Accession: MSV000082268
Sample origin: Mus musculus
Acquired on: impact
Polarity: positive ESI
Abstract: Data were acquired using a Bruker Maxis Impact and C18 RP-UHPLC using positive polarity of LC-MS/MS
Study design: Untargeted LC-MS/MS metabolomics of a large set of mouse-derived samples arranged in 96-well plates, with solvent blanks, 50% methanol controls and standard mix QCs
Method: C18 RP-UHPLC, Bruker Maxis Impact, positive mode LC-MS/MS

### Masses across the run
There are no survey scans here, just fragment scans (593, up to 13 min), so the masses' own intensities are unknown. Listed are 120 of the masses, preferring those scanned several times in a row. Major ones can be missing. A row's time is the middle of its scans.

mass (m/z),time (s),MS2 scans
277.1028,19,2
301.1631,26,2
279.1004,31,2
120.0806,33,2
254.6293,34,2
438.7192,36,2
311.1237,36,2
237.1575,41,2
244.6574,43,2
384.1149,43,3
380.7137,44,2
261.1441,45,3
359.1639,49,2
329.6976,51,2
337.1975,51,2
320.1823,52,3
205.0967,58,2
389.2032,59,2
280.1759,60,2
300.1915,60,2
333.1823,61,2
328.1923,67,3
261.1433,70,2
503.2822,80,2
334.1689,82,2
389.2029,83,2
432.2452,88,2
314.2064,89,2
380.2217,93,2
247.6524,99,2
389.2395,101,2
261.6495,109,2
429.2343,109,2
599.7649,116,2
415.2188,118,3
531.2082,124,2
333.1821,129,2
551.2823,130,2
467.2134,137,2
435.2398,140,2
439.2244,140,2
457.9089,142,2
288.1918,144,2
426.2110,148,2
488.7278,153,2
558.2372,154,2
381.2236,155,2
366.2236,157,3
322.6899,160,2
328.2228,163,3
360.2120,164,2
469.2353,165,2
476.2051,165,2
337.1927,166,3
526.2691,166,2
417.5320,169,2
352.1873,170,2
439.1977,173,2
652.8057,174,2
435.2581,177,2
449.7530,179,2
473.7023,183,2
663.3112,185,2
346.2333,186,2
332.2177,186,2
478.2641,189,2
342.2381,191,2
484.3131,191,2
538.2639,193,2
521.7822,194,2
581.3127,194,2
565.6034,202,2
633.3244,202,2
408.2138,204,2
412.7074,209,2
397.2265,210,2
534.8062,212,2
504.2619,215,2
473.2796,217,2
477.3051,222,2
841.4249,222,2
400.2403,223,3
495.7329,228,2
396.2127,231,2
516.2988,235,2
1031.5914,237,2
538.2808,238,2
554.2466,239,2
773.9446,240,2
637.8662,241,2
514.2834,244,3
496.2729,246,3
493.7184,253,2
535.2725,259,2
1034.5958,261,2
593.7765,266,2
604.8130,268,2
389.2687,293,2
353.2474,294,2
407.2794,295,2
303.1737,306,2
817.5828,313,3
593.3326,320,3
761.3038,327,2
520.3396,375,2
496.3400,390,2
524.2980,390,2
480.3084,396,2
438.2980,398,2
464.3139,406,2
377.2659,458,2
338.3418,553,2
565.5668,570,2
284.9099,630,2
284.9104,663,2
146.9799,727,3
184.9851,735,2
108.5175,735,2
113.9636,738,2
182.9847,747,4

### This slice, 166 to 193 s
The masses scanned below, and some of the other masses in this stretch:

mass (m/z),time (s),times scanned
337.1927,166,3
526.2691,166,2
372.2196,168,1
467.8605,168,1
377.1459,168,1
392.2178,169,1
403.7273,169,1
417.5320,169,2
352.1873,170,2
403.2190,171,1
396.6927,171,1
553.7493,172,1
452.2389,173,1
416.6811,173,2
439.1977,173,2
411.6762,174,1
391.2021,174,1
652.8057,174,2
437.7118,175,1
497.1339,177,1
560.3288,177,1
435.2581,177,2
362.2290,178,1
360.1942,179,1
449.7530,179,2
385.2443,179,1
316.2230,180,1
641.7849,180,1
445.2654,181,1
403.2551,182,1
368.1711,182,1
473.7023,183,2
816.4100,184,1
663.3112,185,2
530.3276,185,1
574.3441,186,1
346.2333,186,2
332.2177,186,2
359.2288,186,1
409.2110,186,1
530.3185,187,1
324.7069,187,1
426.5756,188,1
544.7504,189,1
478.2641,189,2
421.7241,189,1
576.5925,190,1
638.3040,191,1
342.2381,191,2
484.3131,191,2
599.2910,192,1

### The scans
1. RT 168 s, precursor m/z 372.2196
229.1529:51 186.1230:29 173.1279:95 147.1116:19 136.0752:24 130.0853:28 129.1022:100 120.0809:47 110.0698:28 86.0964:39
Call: Fragments with one fitting formula: 173.1279 C8H17N2O2+, 136.0752 C8H10NO+, 86.0964 C5H12N+. Possible markers: 136.0752 (tyrosine immonium), 86.0964 (leucine or isoleucine immonium).

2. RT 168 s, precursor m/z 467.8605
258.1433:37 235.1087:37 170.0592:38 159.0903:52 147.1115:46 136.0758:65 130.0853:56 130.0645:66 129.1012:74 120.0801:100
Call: Fragments with one fitting formula: 136.0758 C8H10NO+, 130.0645 C9H8N+. Possible markers: 136.0758 (tyrosine immonium), 130.0645 (indole methylene).

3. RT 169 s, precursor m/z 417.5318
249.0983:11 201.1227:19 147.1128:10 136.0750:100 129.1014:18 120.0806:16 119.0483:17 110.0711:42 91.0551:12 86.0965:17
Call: Fragments with one fitting formula: 147.1128 C6H15N2O2+, 110.0711 C5H8N3+, 86.0965 C5H12N+. Possible markers: 110.0711 (histidine immonium).

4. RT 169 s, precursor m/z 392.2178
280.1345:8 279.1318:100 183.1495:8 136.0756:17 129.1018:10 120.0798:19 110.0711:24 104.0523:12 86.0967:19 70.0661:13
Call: Best ion formula, uncertain: C20H30N3O5+. A better scan would help confirm this.

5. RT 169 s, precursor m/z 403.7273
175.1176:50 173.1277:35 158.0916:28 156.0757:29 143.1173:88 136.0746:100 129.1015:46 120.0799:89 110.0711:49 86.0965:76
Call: Fragments with one fitting formula: 158.0916 C6H12N3O2+, 143.1173 C7H15N2O+, 110.0711 C5H8N3+, 86.0965 C5H12N+. Possible markers: 110.0711 (histidine immonium), 86.0965 (leucine or isoleucine immonium).

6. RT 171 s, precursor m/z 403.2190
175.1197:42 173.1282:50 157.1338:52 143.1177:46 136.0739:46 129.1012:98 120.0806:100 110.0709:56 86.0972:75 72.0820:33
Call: Fragments with one fitting formula: 173.1282 C8H17N2O2+, 157.1338 C8H17N2O+, 143.1177 C7H15N2O+, 110.0709 C5H8N3+. Possible markers: 110.0709 (histidine immonium).

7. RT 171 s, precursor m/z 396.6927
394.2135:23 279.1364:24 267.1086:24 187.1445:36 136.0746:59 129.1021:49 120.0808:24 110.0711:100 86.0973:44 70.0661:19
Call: Fragments with one fitting formula: 110.0711 C5H8N3+. Possible markers: 110.0711 (histidine immonium).

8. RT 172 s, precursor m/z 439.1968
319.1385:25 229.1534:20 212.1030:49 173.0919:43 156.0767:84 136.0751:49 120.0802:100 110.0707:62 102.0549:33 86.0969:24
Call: Fragments with one fitting formula: 173.0919 C7H13N2O3+, 156.0767 C6H10N3O2+, 136.0751 C8H10NO+, 110.0707 C5H8N3+, 102.0549 C4H8NO2+, 86.0969 C5H12N+. Possible markers: 136.0751 (tyrosine immonium), 110.0707 (histidine immonium), 86.0969 (leucine or isoleucine immonium).

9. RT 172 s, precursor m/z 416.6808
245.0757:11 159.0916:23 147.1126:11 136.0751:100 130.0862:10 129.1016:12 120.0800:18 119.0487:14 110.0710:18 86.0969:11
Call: Fragments with one fitting formula: 159.0916 C10H11N2+, 147.1126 C6H15N2O2+, 136.0751 C8H10NO+, 130.0862 C6H12NO2+, 110.0710 C5H8N3+, 86.0969 C5H12N+. Possible markers: 159.0916 (tryptophan immonium), 136.0751 (tyrosine immonium), 110.0710 (histidine immonium).

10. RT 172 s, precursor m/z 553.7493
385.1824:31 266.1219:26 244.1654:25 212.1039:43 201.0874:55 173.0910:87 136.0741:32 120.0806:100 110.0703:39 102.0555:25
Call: Not annotated.

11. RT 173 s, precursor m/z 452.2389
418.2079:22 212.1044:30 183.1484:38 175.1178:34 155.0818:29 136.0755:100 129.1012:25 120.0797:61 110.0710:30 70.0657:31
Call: Fragments with one fitting formula: 155.0818 C7H11N2O2+, 136.0755 C8H10NO+, 110.0710 C5H8N3+. Possible markers: 136.0755 (tyrosine immonium), 110.0710 (histidine immonium).

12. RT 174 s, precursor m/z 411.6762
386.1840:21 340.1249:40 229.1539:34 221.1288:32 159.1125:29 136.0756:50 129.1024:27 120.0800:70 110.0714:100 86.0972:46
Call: Fragments with one fitting formula: 159.1125 C7H15N2O2+, 136.0756 C8H10NO+, 110.0714 C5H8N3+. Possible markers: 136.0756 (tyrosine immonium), 110.0714 (histidine immonium).

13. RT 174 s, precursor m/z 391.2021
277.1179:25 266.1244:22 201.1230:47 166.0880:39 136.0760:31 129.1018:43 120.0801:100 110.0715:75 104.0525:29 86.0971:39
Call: Not annotated.

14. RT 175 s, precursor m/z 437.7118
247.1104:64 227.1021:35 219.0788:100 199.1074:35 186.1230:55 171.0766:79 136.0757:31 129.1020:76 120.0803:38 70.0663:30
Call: Fragments with one fitting formula: 171.0766 C7H11N2O3+, 136.0757 C8H10NO+. Possible markers: 136.0757 (tyrosine immonium).

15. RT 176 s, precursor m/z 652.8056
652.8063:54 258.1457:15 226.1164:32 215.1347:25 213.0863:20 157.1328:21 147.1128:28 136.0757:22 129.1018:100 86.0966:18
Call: Fragments with one fitting formula: 147.1128 C6H15N2O2+, 136.0757 C8H10NO+, 86.0966 C5H12N+. Possible markers: 136.0757 (tyrosine immonium), 86.0966 (leucine or isoleucine immonium).

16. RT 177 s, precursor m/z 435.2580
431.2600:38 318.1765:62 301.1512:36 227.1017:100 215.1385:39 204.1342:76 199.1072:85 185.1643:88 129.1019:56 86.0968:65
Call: Fragments with one fitting formula: 86.0968 C5H12N+. Possible markers: 86.0968 (leucine or isoleucine immonium).

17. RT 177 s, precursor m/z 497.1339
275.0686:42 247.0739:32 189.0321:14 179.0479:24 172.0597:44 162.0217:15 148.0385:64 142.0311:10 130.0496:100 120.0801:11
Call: C20H25N4O9S+; most likely C20H24N4O9S as [M+H]+. No structure assigned. Estimated probability 0.80.
Candidates for C20H24N4O9S [M+H]+, with the chance of each:
- 0.10 CC(=O)NC(CCC(=O)NC(CSC(=O)c1ccccc1NC=O)C(=O)NCC(=O)O)C(=O)O (in silico)
- 0.90 not listed
Peaks:
- 275.0686 C10H15N2O5S+
- 189.0321 C6H9N2O3S+
- 172.0597 C7H10NO4+
- 162.0217 C5H8NO3S+
- 148.0385 C8H6NO2+
- 142.0311 C6H8NOS+
- 130.0496 C5H8NO3+

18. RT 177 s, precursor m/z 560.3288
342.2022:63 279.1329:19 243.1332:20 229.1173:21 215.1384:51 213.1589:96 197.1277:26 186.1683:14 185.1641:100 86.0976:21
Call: [M+H]+ of C25H45N5O9; a weak lead is CCC(C)C(NC(=O)C(NC(=O)C(CC(C)C)NC(=O)C(N)CCC(=O)O)C(C)C)C(=O)NC(CO)C(=O)O or something close to it. Estimated probability 0.52.
Peaks:
- 342.2022 C16H28N3O5+
- 279.1329 C14H19N2O4+
- 243.1332 C11H19N2O4+
- 229.1173 C10H17N2O4+
- 215.1384 C10H19N2O3+
- 213.1589 C11H21N2O2+
- 197.1277 C10H17N2O2+
- 185.1641 C10H21N2O+

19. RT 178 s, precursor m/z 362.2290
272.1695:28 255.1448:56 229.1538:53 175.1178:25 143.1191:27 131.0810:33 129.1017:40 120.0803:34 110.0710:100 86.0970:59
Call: Fragments with one fitting formula: 131.0810 C5H11N2O2+, 110.0710 C5H8N3+. Possible markers: 110.0710 (histidine immonium).

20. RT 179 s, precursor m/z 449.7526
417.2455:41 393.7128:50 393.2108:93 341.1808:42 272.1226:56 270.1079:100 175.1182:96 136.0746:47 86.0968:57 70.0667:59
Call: Fragments with one fitting formula: 86.0968 C5H12N+. Possible markers: 86.0968 (leucine or isoleucine immonium).

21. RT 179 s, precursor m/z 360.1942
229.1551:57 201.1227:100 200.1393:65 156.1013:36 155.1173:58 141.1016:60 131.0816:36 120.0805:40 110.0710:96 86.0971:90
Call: Best ion formula, uncertain: C16H30N3O4S+. A better scan would help confirm this. Estimated probability 0.52.
Candidates for C16H29N3O4S [M+H]+, with the chance of each:
- 0.12 Met-Pro-Ile, CCC(C)C(NC(=O)C1CCCN1C(=O)C(N)CCSC)C(=O)O
- 0.09 Met-Pro-Leu, CSCCC(N)C(=O)N1CCCC1C(=O)NC(CC(C)C)C(=O)O
- 0.79 not listed
Peaks:
- 229.1551 C11H21N2O3+
- 201.1227 C9H17N2O3+
- 200.1393 C9H18N3O2+
- 156.1013 C8H14NO2+
- 155.1173 C8H15N2O+
- 141.1016 C7H13N2O+
- 131.0816 C5H11N2O2+
- 110.0710 C5H8N3+
- 86.0971 C5H12N+

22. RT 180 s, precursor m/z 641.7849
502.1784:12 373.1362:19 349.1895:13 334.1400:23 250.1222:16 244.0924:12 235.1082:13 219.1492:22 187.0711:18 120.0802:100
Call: No confident match or formula.

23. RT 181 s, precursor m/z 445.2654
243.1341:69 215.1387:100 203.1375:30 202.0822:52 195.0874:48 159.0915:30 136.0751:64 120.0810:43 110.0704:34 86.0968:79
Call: C20H37N4O7+; most likely C20H36N4O7 as [M+H]+. No structure assigned. Estimated probability 0.80.
Peaks:
- 243.1341 C11H19N2O4+
- 215.1387 C10H19N2O3+
- 202.0822 C7H12N3O4+
- 195.0874 C8H11N4O2+
- 159.0915 C10H11N2+
- 136.0751 C8H10NO+
- 110.0704 C5H8N3+
- 86.0968 C5H12N+

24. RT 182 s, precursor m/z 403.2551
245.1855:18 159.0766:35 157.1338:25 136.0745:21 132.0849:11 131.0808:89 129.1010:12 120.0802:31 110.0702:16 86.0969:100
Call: C18H35N4O6+; most likely C18H34N4O6 as [M+H]+. No structure assigned. Estimated probability 0.75.
Peaks:
- 245.1855 C12H25N2O3+
- 159.0766 C6H11N2O3+
- 157.1338 C8H17N2O+
- 131.0808 C5H11N2O2+
- 110.0702 C5H8N3+
- 86.0969 C5H12N+

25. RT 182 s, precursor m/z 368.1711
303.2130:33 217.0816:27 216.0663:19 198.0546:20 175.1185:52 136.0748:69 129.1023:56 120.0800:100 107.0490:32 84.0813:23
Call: Fragments with one fitting formula: 107.0490 C7H7O+.

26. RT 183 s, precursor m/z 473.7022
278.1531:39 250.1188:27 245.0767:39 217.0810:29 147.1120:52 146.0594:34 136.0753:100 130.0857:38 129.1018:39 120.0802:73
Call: Fragments with one fitting formula: 147.1120 C6H15N2O2+, 136.0753 C8H10NO+, 130.0857 C6H12NO2+. Possible markers: 136.0753 (tyrosine immonium).

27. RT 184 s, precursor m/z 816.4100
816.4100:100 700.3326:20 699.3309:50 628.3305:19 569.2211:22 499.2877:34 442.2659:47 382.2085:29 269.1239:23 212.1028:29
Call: No confident match or formula.

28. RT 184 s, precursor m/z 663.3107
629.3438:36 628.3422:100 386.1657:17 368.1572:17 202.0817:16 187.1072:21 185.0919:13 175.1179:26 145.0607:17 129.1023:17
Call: Fragments with one fitting formula: 145.0607 C5H9N2O3+.

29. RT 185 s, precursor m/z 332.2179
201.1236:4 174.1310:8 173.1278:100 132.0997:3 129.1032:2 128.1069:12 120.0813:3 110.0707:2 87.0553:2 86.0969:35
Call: C15H30N3O5+; most likely C15H29N3O5 as [M+H]+. No structure assigned. Estimated probability 0.98. Likely class: Carboxylic acids and derivatives.
Candidates for C15H29N3O5 [M+H]+, with the chance of each:
- 0.16 Ser-Ile-Ile, CCC(C)C(NC(=O)C(NC(=O)C(N)CO)C(C)CC)C(=O)O
- 0.10 Ser-Ile-Leu, CCC(C)C(NC(=O)C(N)CO)C(=O)NC(CC(C)C)C(=O)O
- 0.04 Ser-Leu-Leu, CC(C)CC(NC(=O)C(CC(C)C)NC(=O)C(N)CO)C(=O)O
- 0.04 Ser-Leu-Ile, CCC(C)C(NC(=O)C(CC(C)C)NC(=O)C(N)CO)C(=O)O
- 0.66 not listed
Peaks:
- 173.1278 C8H17N2O2+
- 128.1069 C7H14NO+
- 86.0969 C5H12N+

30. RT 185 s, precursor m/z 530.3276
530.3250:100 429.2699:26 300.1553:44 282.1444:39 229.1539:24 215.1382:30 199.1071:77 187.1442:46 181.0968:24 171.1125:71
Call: Fragments with one fitting formula: 171.1125 C8H15N2O2+.

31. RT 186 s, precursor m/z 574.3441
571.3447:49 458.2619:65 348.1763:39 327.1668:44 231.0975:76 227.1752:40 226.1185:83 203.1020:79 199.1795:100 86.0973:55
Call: Best ion formula, uncertain: C26H48N5O9+. Estimated probability 0.69.
Peaks:
- 458.2619 C22H38N2O8+•
- 348.1763 C14H26N3O7+
- 231.0975 C9H15N2O5+
- 227.1752 C12H23N2O2+
- 226.1185 C10H16N3O3+
- 203.1020 C8H15N2O4+
- 199.1795 C11H23N2O+

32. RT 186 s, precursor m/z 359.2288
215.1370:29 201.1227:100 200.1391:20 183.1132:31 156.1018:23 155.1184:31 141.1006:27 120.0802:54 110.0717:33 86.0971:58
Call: [M+H]+ of C16H30N4O5; a weak lead is Asn-Ile-Leu, CCC(C)C(NC(=O)C(N)CC(N)=O)C(=O)NC(CC(C)C)C(=O)O or something close to it. Estimated probability 0.51.
Peaks:
- 201.1227 C9H17N2O3+
- 200.1391 C9H18N3O2+
- 183.1132 C9H15N2O2+
- 156.1018 C8H14NO2+
- 155.1184 C8H15N2O+
- 110.0717 C5H8N3+
- 86.0971 C5H12N+

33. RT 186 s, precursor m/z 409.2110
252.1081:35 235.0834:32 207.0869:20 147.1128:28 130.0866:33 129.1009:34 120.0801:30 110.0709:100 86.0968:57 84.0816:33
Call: Fragments with one fitting formula: 147.1128 C6H15N2O2+, 110.0709 C5H8N3+, 86.0968 C5H12N+. Possible markers: 110.0709 (histidine immonium), 86.0968 (leucine or isoleucine immonium).

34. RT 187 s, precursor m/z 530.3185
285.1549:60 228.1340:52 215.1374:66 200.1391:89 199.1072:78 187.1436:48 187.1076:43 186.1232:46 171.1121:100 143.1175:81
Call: C24H44N5O8+; most likely C24H43N5O8 as [M+H]+. No structure assigned. Estimated probability 0.90. Likely class: Polypeptides. A better scan would help confirm this.
Peaks:
- 285.1549 C12H21N4O4+
- 228.1340 C10H18N3O3+
- 200.1391 C9H18N3O2+
- 199.1072 C9H15N2O3+
- 187.1436 C9H19N2O2+
- 187.1076 C8H15N2O3+
- 186.1232 C8H16N3O2+
- 171.1121 C8H15N2O2+
- 143.1175 C7H15N2O+

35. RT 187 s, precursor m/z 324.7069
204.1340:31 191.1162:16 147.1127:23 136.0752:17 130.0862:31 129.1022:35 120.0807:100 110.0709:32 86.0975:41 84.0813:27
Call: Fragments with one fitting formula: 110.0709 C5H8N3+. Possible markers: 110.0709 (histidine immonium).

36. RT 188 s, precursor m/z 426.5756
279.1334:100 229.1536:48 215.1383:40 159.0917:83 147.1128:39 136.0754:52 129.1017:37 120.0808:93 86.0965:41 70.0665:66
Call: Fragments with one fitting formula: 159.0917 C10H11N2+, 147.1128 C6H15N2O2+, 136.0754 C8H10NO+, 86.0965 C5H12N+. Possible markers: 159.0917 (tryptophan immonium), 136.0754 (tyrosine immonium), 86.0965 (leucine or isoleucine immonium).

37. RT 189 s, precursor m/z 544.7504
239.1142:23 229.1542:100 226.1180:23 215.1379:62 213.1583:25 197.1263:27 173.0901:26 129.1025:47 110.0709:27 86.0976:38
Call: Fragments with one fitting formula: 110.0709 C5H8N3+. Possible markers: 110.0709 (histidine immonium).

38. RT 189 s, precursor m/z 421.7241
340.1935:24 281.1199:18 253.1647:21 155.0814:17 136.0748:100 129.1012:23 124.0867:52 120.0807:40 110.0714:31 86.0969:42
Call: Fragments with one fitting formula: 155.0814 C7H11N2O2+, 124.0867 C6H10N3+, 110.0714 C5H8N3+. Possible markers: 110.0714 (histidine immonium).

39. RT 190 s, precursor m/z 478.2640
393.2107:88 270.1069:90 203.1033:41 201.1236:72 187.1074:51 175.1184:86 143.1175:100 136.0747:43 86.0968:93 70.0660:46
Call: C21H37N5NaO6+; most likely C21H37N5O6 as [M+Na]+. No structure assigned. Another ion of the same compound would help confirm this. Estimated probability 0.85.
Peaks:
- 393.2107 C17H30N4NaO5+ (loss of C4H7NO)
- 203.1033 C11H16NaO2+
- 187.1074 C8H15N2O3+
- 175.1184 C6H15N4O2+
- 143.1175 C7H15N2O+
- 136.0747 C8H10NO+
- 86.0968 C5H12N+

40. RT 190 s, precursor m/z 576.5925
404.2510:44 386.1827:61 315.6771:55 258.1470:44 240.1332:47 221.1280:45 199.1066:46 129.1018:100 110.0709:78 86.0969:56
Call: Fragments with one fitting formula: 110.0709 C5H8N3+, 86.0969 C5H12N+. Possible markers: 110.0709 (histidine immonium), 86.0969 (leucine or isoleucine immonium).

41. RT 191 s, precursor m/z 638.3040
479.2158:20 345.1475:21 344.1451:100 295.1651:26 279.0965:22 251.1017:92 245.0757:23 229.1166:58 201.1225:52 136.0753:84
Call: Best ion formula, uncertain: C29H44N5O11+. Estimated probability 0.59.
Candidates for C29H43N5O11 [M+H]+, with the chance of each:
- 0.15 CC(C)CC(NC(=O)C(NC(=O)C(N)CCC(=O)O)C(C)C)C(=O)NC(Cc1ccc(O)cc1)C(=O)NC(CC(=O)O)C(=O)O
- 0.85 not listed
Peaks:
- 479.2158 C27H31N2O6+
- 344.1451 C14H22N3O7+
- 295.1651 C15H23N2O4+
- 279.0965 C13H15N2O5+
- 251.1017 C12H15N2O4+
- 245.0757 C9H13N2O6+
- 229.1166 C8H15N5O3+•
- 201.1225 C9H17N2O3+
- 136.0753 C8H10NO+

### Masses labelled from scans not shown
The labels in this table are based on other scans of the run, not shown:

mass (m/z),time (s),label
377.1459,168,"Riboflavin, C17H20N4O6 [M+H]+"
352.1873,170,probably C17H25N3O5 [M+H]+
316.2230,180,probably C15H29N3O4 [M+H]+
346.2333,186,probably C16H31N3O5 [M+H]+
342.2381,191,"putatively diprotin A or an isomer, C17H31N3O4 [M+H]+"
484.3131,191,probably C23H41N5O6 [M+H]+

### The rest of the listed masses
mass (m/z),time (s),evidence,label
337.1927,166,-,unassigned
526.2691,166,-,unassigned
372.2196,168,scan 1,unassigned
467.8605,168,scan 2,unassigned
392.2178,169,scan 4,tentatively C20H30N3O5+
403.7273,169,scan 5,unassigned
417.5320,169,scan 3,unassigned
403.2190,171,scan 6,unassigned
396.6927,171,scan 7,unassigned
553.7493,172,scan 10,unassigned
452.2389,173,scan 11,unassigned
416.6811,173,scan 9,unassigned
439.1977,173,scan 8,unassigned
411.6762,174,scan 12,unassigned
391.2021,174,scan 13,unassigned
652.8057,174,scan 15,unassigned
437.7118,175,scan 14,unassigned
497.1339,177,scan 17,probably C20H24N4O9S [M+H]+
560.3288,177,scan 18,"tentatively CCC(C)C(NC(=O)C(NC(=O)C(CC(C)C)NC(=O)C(N)CCC(=O)O)C(C)C)C(=O)NC(CO)C(=O)O or an isomer, C25H45N5O9 [M+H]+"
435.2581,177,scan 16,unassigned
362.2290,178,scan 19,unassigned
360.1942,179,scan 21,tentatively C16H30N3O4S+
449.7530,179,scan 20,unassigned
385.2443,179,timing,probably [M+H-H2O]+ of the molecule that gives 403.2551 (C18H34N4O6)
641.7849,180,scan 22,unassigned
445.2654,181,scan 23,probably C20H36N4O7 [M+H]+
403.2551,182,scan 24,probably C18H34N4O6 [M+H]+
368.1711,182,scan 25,unassigned
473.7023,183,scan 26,unassigned
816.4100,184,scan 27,unassigned
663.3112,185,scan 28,unassigned
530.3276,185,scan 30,unassigned
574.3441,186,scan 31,tentatively C26H48N5O9+
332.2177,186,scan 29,probably C15H29N3O5 [M+H]+
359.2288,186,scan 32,"tentatively Asn-Ile-Leu or an isomer, C16H30N4O5 [M+H]+"
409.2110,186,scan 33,unassigned
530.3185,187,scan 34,probably C24H43N5O8 [M+H]+
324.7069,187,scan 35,unassigned
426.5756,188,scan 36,unassigned
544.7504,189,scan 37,unassigned
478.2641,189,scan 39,probably C21H37N5O6 [M+Na]+
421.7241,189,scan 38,unassigned
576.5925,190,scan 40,unassigned
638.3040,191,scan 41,tentatively C29H44N5O11+
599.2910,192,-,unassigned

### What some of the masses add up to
- At 182 s, 2 masses probably come from one molecule, C18H34N4O6: 403.2551 [M+H]+ and 385.2443 [M+H-H2O]+.